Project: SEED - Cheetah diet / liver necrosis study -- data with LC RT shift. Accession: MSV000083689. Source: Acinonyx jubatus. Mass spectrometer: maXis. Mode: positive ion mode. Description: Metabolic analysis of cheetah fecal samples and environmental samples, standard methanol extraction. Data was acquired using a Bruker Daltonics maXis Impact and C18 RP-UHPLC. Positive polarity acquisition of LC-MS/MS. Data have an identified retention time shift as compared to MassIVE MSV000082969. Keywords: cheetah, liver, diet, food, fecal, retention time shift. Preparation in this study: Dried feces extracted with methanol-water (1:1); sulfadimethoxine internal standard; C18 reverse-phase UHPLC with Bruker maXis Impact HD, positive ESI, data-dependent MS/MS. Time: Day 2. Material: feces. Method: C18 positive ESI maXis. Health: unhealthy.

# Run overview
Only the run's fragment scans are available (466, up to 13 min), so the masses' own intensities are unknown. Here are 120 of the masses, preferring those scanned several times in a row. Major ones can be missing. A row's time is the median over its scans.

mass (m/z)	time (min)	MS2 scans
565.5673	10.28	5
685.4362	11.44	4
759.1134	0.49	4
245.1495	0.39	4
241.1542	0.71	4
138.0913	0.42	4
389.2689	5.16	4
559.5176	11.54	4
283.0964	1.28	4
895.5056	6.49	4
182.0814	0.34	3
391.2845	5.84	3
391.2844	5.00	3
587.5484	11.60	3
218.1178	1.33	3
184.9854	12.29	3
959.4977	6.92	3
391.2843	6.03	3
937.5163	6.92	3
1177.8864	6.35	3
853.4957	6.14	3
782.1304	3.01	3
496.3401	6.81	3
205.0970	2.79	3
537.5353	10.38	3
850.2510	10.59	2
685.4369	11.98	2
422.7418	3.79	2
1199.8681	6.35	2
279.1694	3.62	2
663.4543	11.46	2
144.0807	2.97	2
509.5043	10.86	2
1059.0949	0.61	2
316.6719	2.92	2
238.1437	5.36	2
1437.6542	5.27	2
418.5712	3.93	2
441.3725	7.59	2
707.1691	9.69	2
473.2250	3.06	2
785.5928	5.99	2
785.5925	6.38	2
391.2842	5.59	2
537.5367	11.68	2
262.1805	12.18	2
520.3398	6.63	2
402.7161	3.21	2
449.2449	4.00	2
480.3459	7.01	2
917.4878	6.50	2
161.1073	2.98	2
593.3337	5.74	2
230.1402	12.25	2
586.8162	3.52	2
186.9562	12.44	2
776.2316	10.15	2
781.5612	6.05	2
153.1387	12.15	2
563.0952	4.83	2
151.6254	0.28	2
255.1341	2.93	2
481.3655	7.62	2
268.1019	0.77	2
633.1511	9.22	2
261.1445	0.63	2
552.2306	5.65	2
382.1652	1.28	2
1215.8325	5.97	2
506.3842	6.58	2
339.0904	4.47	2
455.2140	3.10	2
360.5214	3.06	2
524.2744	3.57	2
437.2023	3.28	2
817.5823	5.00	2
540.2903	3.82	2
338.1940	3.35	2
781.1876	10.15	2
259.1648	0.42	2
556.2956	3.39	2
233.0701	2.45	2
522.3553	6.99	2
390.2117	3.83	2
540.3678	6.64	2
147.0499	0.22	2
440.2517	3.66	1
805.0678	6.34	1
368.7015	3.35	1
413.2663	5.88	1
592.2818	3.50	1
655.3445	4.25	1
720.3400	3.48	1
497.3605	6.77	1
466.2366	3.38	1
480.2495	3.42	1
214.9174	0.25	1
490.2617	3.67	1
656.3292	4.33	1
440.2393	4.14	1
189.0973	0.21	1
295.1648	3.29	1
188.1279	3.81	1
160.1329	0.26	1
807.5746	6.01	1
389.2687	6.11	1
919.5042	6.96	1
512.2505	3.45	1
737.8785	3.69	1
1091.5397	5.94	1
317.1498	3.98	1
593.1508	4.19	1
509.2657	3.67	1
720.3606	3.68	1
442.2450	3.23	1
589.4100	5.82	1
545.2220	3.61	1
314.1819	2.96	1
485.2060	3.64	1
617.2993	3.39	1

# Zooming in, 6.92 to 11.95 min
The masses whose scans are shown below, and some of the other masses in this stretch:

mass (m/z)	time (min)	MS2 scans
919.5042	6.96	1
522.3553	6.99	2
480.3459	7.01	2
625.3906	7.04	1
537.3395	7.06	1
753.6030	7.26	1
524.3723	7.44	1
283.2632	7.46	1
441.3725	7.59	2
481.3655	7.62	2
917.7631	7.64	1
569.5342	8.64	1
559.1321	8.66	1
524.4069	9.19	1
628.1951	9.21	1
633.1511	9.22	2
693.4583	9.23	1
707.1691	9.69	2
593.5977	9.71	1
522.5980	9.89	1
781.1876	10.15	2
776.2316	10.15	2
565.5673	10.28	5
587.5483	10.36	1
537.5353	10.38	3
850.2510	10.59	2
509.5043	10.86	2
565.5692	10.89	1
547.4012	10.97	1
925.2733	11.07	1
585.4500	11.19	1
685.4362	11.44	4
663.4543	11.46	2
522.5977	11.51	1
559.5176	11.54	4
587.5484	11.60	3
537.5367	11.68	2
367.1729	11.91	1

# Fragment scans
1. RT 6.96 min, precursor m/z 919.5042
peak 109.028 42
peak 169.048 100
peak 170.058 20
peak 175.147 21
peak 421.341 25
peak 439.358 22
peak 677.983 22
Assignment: Ion formula C49H75O16+; adduct and structure open. This scan alone may not settle the call.

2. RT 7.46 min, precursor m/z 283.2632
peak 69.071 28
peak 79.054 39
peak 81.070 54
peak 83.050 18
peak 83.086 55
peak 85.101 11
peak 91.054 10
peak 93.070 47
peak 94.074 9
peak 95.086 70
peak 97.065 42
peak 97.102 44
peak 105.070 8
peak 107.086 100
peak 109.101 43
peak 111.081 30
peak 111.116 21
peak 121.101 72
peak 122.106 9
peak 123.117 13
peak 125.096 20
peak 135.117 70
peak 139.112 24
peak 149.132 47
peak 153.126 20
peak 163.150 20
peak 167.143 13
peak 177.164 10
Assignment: C18H35O2+; most likely C18H34O2 as [M+H]+. No structure assigned. Class: Fatty Acyls.
Annotated peaks:
  69.071 = C5H9+
  79.054 = C6H7+
  81.070 = C6H9+
  83.050 = C5H7O+
  83.086 = C6H11+
  85.101 = C6H13+
  91.054 = C7H7+
  93.070 = C7H9+
  95.086 = C7H11+
  97.065 = C6H9O+
  97.102 = C7H13+
  105.070 = C8H9+
  107.086 = C8H11+
  109.101 = C8H13+
  111.081 = C7H11O+
  111.116 = C8H15+
  121.101 = C9H13+
  123.117 = C9H15+
  125.096 = C8H13O+
  135.117 = C10H15+
  139.112 = C9H15O+
  149.132 = C11H17+
  167.143 = C11H19O+

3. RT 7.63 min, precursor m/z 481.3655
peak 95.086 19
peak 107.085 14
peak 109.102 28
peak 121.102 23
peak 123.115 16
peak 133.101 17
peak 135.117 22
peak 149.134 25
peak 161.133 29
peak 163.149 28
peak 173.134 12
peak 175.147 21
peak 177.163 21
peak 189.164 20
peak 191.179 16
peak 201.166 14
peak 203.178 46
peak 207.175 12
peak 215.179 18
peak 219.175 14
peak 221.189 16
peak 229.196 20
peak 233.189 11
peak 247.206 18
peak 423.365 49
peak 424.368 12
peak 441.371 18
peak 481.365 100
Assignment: C30H50NaO3+; most likely C30H50O3 as [M+Na]+. No structure assigned.
Annotated peaks:
  95.086 = C7H11+
  107.085 = C8H11+
  109.102 = C8H13+
  121.102 = C9H13+
  133.101 = C10H13+
  135.117 = C10H15+
  161.133 = C12H17+
  189.164 = C14H21+
  191.179 = C14H23+
  203.178 = C15H23+
  207.175 = C14H23O+
  215.179 = C16H23+
  219.175 = C15H23O+
  221.189 = C15H25O+
  229.196 = C17H25+
  233.189 = C16H25O+
  247.206 = C17H27O+
  481.365 = C30H50NaO3+ precursor

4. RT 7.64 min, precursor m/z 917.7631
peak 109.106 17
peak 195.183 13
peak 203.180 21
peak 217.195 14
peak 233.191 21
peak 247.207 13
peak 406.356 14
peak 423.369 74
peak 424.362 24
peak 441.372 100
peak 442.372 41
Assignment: Appears at about the same time as scan 3, and together they fit one molecule, C30H50O3, as [M+Na]+ there and [2M+H]+ here. So this ion is probably C60H101O6+.

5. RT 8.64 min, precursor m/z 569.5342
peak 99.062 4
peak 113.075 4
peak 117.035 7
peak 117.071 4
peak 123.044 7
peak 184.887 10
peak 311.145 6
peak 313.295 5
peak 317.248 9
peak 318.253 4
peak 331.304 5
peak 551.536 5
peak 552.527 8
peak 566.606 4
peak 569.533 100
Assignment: Reads as inorganic or metal-containing ion. This scan alone may not settle the call.

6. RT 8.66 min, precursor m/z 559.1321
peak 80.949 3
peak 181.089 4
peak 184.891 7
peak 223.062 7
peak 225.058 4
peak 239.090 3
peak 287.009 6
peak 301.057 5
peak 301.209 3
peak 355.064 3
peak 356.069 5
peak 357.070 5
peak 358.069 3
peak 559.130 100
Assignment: Reads as siloxane background ion. This scan alone may not settle the call.

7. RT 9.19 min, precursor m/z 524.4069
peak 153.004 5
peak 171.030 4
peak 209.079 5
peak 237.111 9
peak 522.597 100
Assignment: Best ion formula, uncertain: C27H59NO6P+. This scan alone may not settle the call. Much of the strong signal is not assigned to this ion.

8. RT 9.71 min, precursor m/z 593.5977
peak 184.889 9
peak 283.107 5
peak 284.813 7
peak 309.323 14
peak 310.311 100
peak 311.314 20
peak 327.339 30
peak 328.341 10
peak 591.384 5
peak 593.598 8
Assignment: Best ion formula, uncertain: C38H77N2O2+. This spectrum alone may not be enough to confirm it.
Possible structures for C38H76N2O2 [M+H]+ (probability):
  CCCCCCCCCCCCCCCCCC(=O)NCCNC(=O)CCCCCCCCCCCCCCCCC 0.52
  N-(2-aminoethyl)-N-octadecanoyloctadecanamide, CCCCCCCCCCCCCCCCCC(=O)N(CCN)C(=O)CCCCCCCCCCCCCCCCC 0.03
  other 0.45
Annotated peaks:
  310.311 = C20H40NO+
  593.598 = C38H77N2O2+ precursor

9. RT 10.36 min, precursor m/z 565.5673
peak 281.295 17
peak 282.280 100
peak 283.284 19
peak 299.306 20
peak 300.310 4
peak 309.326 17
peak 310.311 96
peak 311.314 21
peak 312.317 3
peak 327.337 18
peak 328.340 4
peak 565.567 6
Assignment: Likely N-[2-(hexadecanoylamino)ethyl]octadecanamide, CCCCCCCCCCCCCCCCCC(=O)NCCNC(=O)CCCCCCCCCCCCCCC or a close isomer (C36H72N2O2, [M+H]+). Class: Fatty Acyls.
Annotated peaks:
  281.295 = C18H37N2+
  282.280 = C18H36NO+
  299.306 = C18H39N2O+
  309.326 = C20H41N2+
  310.311 = C20H40NO+
  327.337 = C20H43N2O+
  565.567 = C36H73N2O2+ precursor

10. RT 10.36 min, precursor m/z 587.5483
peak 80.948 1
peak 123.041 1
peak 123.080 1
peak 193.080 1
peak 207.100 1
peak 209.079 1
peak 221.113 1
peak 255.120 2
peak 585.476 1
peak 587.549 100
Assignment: Elutes with scan 9, and the two masses fit one molecule, C36H72N2O2, as [M+H]+ there and [M+Na]+ here. That would make the ion C36H72N2NaO2+.

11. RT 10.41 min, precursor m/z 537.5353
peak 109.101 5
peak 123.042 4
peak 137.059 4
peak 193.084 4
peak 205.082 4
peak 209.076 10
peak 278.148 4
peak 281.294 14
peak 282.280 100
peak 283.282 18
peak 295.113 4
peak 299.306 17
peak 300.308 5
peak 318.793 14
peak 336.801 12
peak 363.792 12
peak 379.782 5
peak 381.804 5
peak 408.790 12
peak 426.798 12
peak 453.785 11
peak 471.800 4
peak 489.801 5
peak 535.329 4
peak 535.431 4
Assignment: [M+H]+ of C34H68N2O2; a weak lead is N-[2-(hexadecanoylamino)ethyl]hexadecanamide, CCCCCCCCCCCCCCCC(=O)NCCNC(=O)CCCCCCCCCCCCCCC or something close to it.
Annotated peaks:
  109.101 = C8H13+
  282.280 = C18H36NO+
  299.306 = C18H39N2O+

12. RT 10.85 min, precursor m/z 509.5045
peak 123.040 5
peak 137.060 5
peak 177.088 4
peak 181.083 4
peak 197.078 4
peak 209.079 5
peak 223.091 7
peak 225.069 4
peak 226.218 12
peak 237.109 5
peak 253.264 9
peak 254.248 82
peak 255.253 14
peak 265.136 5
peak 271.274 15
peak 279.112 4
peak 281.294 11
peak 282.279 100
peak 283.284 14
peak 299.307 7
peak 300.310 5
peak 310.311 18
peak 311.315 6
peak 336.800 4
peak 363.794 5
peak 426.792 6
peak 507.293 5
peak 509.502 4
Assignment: [M+H]+ of C32H64N2O2; a weak lead is N-[2-(tetradecanoylamino)ethyl]hexadecanamide, CCCCCCCCCCCCCCCC(=O)NCCNC(=O)CCCCCCCCCCCCC or something close to it. This scan alone may not settle the call.
Annotated peaks:
  137.060 = C8H9O2+
  253.264 = C16H33N2+
  254.248 = C16H32NO+
  271.274 = C16H35N2O+
  282.279 = C18H36NO+
  310.311 = C20H40NO+
  509.502 = C32H65N2O2+ precursor

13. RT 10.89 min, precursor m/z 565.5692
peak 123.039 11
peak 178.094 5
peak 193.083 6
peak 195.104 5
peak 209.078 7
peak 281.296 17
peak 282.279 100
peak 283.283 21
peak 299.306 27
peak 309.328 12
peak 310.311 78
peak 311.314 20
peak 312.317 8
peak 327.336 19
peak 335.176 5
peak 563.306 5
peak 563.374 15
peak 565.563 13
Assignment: Likely N-[2-(hexadecanoylamino)ethyl]octadecanamide, CCCCCCCCCCCCCCCCCC(=O)NCCNC(=O)CCCCCCCCCCCCCCC or a close isomer (C36H72N2O2, [M+H]+).
Annotated peaks:
  281.296 = C18H37N2+
  282.279 = C18H36NO+
  299.306 = C18H39N2O+
  310.311 = C20H40NO+
  327.336 = C20H43N2O+
  565.563 = C36H73N2O2+ precursor

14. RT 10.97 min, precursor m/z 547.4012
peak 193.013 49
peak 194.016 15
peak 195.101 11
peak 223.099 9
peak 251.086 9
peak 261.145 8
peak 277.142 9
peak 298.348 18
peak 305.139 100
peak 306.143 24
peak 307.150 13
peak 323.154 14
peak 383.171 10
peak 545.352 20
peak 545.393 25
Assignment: C33H55O6+; most likely C33H54O6 as [M+H]+. No structure assigned.
Possible structures for C33H54O6 [M+H]+ (probability):
  Tris(2-ethylhexyl)trimellitate, CCCCC(CC)COC(=O)c1ccc(C(=O)OCC(CC)CCCC)c(C(=O)OCC(CC)CCCC)c1 0.27
  trioctyl benzene-1,2,4-tricarboxylate, CCCCCCCCOC(=O)c1ccc(C(=O)OCCCCCCCC)c(C(=O)OCCCCCCCC)c1 0.19
  tris(6-methylheptyl) benzene-1,2,4-tricarboxylate, CC(C)CCCCCOC(=O)c1ccc(C(=O)OCCCCCC(C)C)c(C(=O)OCCCCCC(C)C)c1 0.05
  trioctan-2-yl benzene-1,2,4-tricarboxylate, CCCCCCC(C)OC(=O)c1ccc(C(=O)OC(C)CCCCCC)c(C(=O)OC(C)CCCCCC)c1 0.04
  other 0.45
Annotated peaks:
  193.013 = C9H5O5+
  195.101 = C11H15O3+
  305.139 = C17H21O5+

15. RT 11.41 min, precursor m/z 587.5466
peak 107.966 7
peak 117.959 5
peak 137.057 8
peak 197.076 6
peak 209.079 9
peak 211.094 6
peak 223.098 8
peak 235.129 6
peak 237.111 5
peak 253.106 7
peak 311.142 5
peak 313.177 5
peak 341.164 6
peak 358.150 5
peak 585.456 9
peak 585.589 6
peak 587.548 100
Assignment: Best ion formula, uncertain: C36H72N2NaO2+. Another ion of the same compound would help confirm this.

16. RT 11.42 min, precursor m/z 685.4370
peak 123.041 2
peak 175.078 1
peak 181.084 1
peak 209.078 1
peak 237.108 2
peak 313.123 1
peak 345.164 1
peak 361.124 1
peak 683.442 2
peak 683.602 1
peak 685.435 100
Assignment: Best ion formula, uncertain: C42H63NaO4P+. This scan alone may not settle the call.

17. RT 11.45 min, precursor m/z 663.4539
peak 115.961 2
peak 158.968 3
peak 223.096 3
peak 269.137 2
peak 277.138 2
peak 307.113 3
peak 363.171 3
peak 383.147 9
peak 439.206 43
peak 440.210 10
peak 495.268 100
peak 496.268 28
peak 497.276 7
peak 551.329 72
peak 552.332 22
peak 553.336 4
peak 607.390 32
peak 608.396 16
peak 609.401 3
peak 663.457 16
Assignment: Level 2: Tris(2,4-di-tert-butylphenyl)phosphate | C42H63O4P | [M+H]+ | CC(C)(C)c1ccc(OP(=O)(Oc2ccc(C(C)(C)C)cc2C(C)(C)C)Oc2ccc(C(C)(C)C)cc2C(C)(C)C)c(C(C)(C)C)c1.
Annotated peaks:
  495.268 = C30H40O4P+
  551.329 = C34H48O4P+
  607.390 = C38H56O4P+ (C4H8 lost)
  663.457 = C42H64O4P+ precursor

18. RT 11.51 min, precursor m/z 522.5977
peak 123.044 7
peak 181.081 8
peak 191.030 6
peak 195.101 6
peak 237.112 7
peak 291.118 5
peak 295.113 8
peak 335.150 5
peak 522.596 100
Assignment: Best ion formula, uncertain: C36H76N+.

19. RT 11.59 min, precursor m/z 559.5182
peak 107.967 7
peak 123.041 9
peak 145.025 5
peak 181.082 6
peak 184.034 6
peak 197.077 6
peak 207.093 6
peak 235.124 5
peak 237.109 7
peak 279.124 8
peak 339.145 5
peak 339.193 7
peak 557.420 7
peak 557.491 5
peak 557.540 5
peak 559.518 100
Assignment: Ion formula C34H68N2NaO2+; adduct and structure open. Another ion of the same compound would help confirm this.

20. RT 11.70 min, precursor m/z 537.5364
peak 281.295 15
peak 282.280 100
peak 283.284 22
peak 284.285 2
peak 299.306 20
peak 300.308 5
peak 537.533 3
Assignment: [M+H]+ of C34H68N2O2; a weak lead is N-[2-(hexadecanoylamino)ethyl]hexadecanamide, CCCCCCCCCCCCCCCC(=O)NCCNC(=O)CCCCCCCCCCCCCCC or something close to it.
Annotated peaks:
  281.295 = C18H37N2+
  282.280 = C18H36NO+
  299.306 = C18H39N2O+
  537.533 = C34H69N2O2+ precursor

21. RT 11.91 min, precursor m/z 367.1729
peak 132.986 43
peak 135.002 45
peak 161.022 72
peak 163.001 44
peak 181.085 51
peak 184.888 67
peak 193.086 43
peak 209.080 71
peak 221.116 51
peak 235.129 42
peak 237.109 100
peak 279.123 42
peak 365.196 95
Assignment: C17H28NaO7+; most likely C17H28O7 as [M+Na]+. No structure assigned. This scan alone may not settle the call.
Annotated peaks:
  161.022 = C7H6NaO3+
  163.001 = C6H4NaO4+
  193.086 = C11H13O3+
  209.080 = C11H13O4+
  221.116 = C13H17O3+
  237.109 = C11H18NaO4+
  279.123 = C15H19O5+

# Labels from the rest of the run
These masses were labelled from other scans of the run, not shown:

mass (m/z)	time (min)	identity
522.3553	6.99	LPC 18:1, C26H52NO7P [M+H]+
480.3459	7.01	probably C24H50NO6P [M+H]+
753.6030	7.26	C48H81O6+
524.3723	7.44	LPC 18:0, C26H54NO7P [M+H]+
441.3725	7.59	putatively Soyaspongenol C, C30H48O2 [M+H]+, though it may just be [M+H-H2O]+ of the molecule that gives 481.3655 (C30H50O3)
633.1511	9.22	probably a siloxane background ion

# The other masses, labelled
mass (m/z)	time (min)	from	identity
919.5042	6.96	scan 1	probably C49H75O16+
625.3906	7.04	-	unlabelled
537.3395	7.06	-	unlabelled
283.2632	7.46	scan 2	probably C18H34O2 [M+H]+
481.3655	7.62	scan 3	probably C30H50O3 [M+Na]+
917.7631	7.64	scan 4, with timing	probably [2M+H]+ of the molecule that gives 481.3655 (C30H50O3)
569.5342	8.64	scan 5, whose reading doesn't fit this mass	unlabelled
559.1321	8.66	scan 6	probably a siloxane background ion
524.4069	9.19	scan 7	tentatively C27H59NO6P+ (the spectrum may be mixed)
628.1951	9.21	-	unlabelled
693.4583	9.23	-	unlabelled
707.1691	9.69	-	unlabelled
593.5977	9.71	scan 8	tentatively C38H77N2O2+
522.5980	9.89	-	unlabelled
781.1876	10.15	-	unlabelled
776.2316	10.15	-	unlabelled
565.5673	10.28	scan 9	likely N-[2-(hexadecanoylamino)ethyl]octadecanamide or an isomer, C36H72N2O2 [M+H]+, usually a lab contaminant
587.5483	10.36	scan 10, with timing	probably [M+Na]+ of the molecule that gives 565.5673 (likely N-[2-(hexadecanoylamino)ethyl]octadecanamide or an isomer), usually a lab contaminant
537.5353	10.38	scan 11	tentatively N-[2-(hexadecanoylamino)ethyl]hexadecanamide or an isomer, C34H68N2O2 [M+H]+, usually a lab contaminant
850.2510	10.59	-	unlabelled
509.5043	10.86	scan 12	tentatively N-[2-(tetradecanoylamino)ethyl]hexadecanamide or an isomer, C32H64N2O2 [M+H]+, usually a lab contaminant
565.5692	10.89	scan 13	likely N-[2-(hexadecanoylamino)ethyl]octadecanamide or an isomer, C36H72N2O2 [M+H]+, usually a lab contaminant
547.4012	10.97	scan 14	probably C33H54O6 [M+H]+
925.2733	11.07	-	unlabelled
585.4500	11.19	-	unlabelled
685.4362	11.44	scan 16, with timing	probably [M+Na]+ of the molecule that gives 663.4543 (putatively Tris(2,4-di-tert-butylphenyl)phosphate), usually a lab contaminant
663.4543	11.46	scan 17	putatively Tris(2,4-di-tert-butylphenyl)phosphate, C42H63O4P [M+H]+, usually a lab contaminant
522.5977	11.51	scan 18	tentatively C36H76N+
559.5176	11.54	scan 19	probably C34H68N2NaO2+
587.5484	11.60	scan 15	tentatively C36H72N2NaO2+
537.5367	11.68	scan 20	tentatively N-[2-(hexadecanoylamino)ethyl]hexadecanamide or an isomer, C34H68N2O2 [M+H]+, usually a lab contaminant
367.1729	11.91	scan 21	probably C17H28O7 [M+Na]+

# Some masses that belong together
- At 7.62 min, 2 masses probably come from one molecule, C30H50O3: 481.3655 [M+Na]+ and 917.7631 [2M+H]+.
- At 10.28 min, 2 masses probably come from one molecule, likely N-[2-(hexadecanoylamino)ethyl]octadecanamide or an isomer (C36H72N2O2), usually a lab contaminant: 565.5673 [M+H]+ and 587.5483 [M+Na]+.
- At 11.46 min, 2 masses probably come from one molecule, putatively Tris(2,4-di-tert-butylphenyl)phosphate (C42H63O4P), usually a lab contaminant: 663.4543 [M+H]+ and 685.4362 [M+Na]+.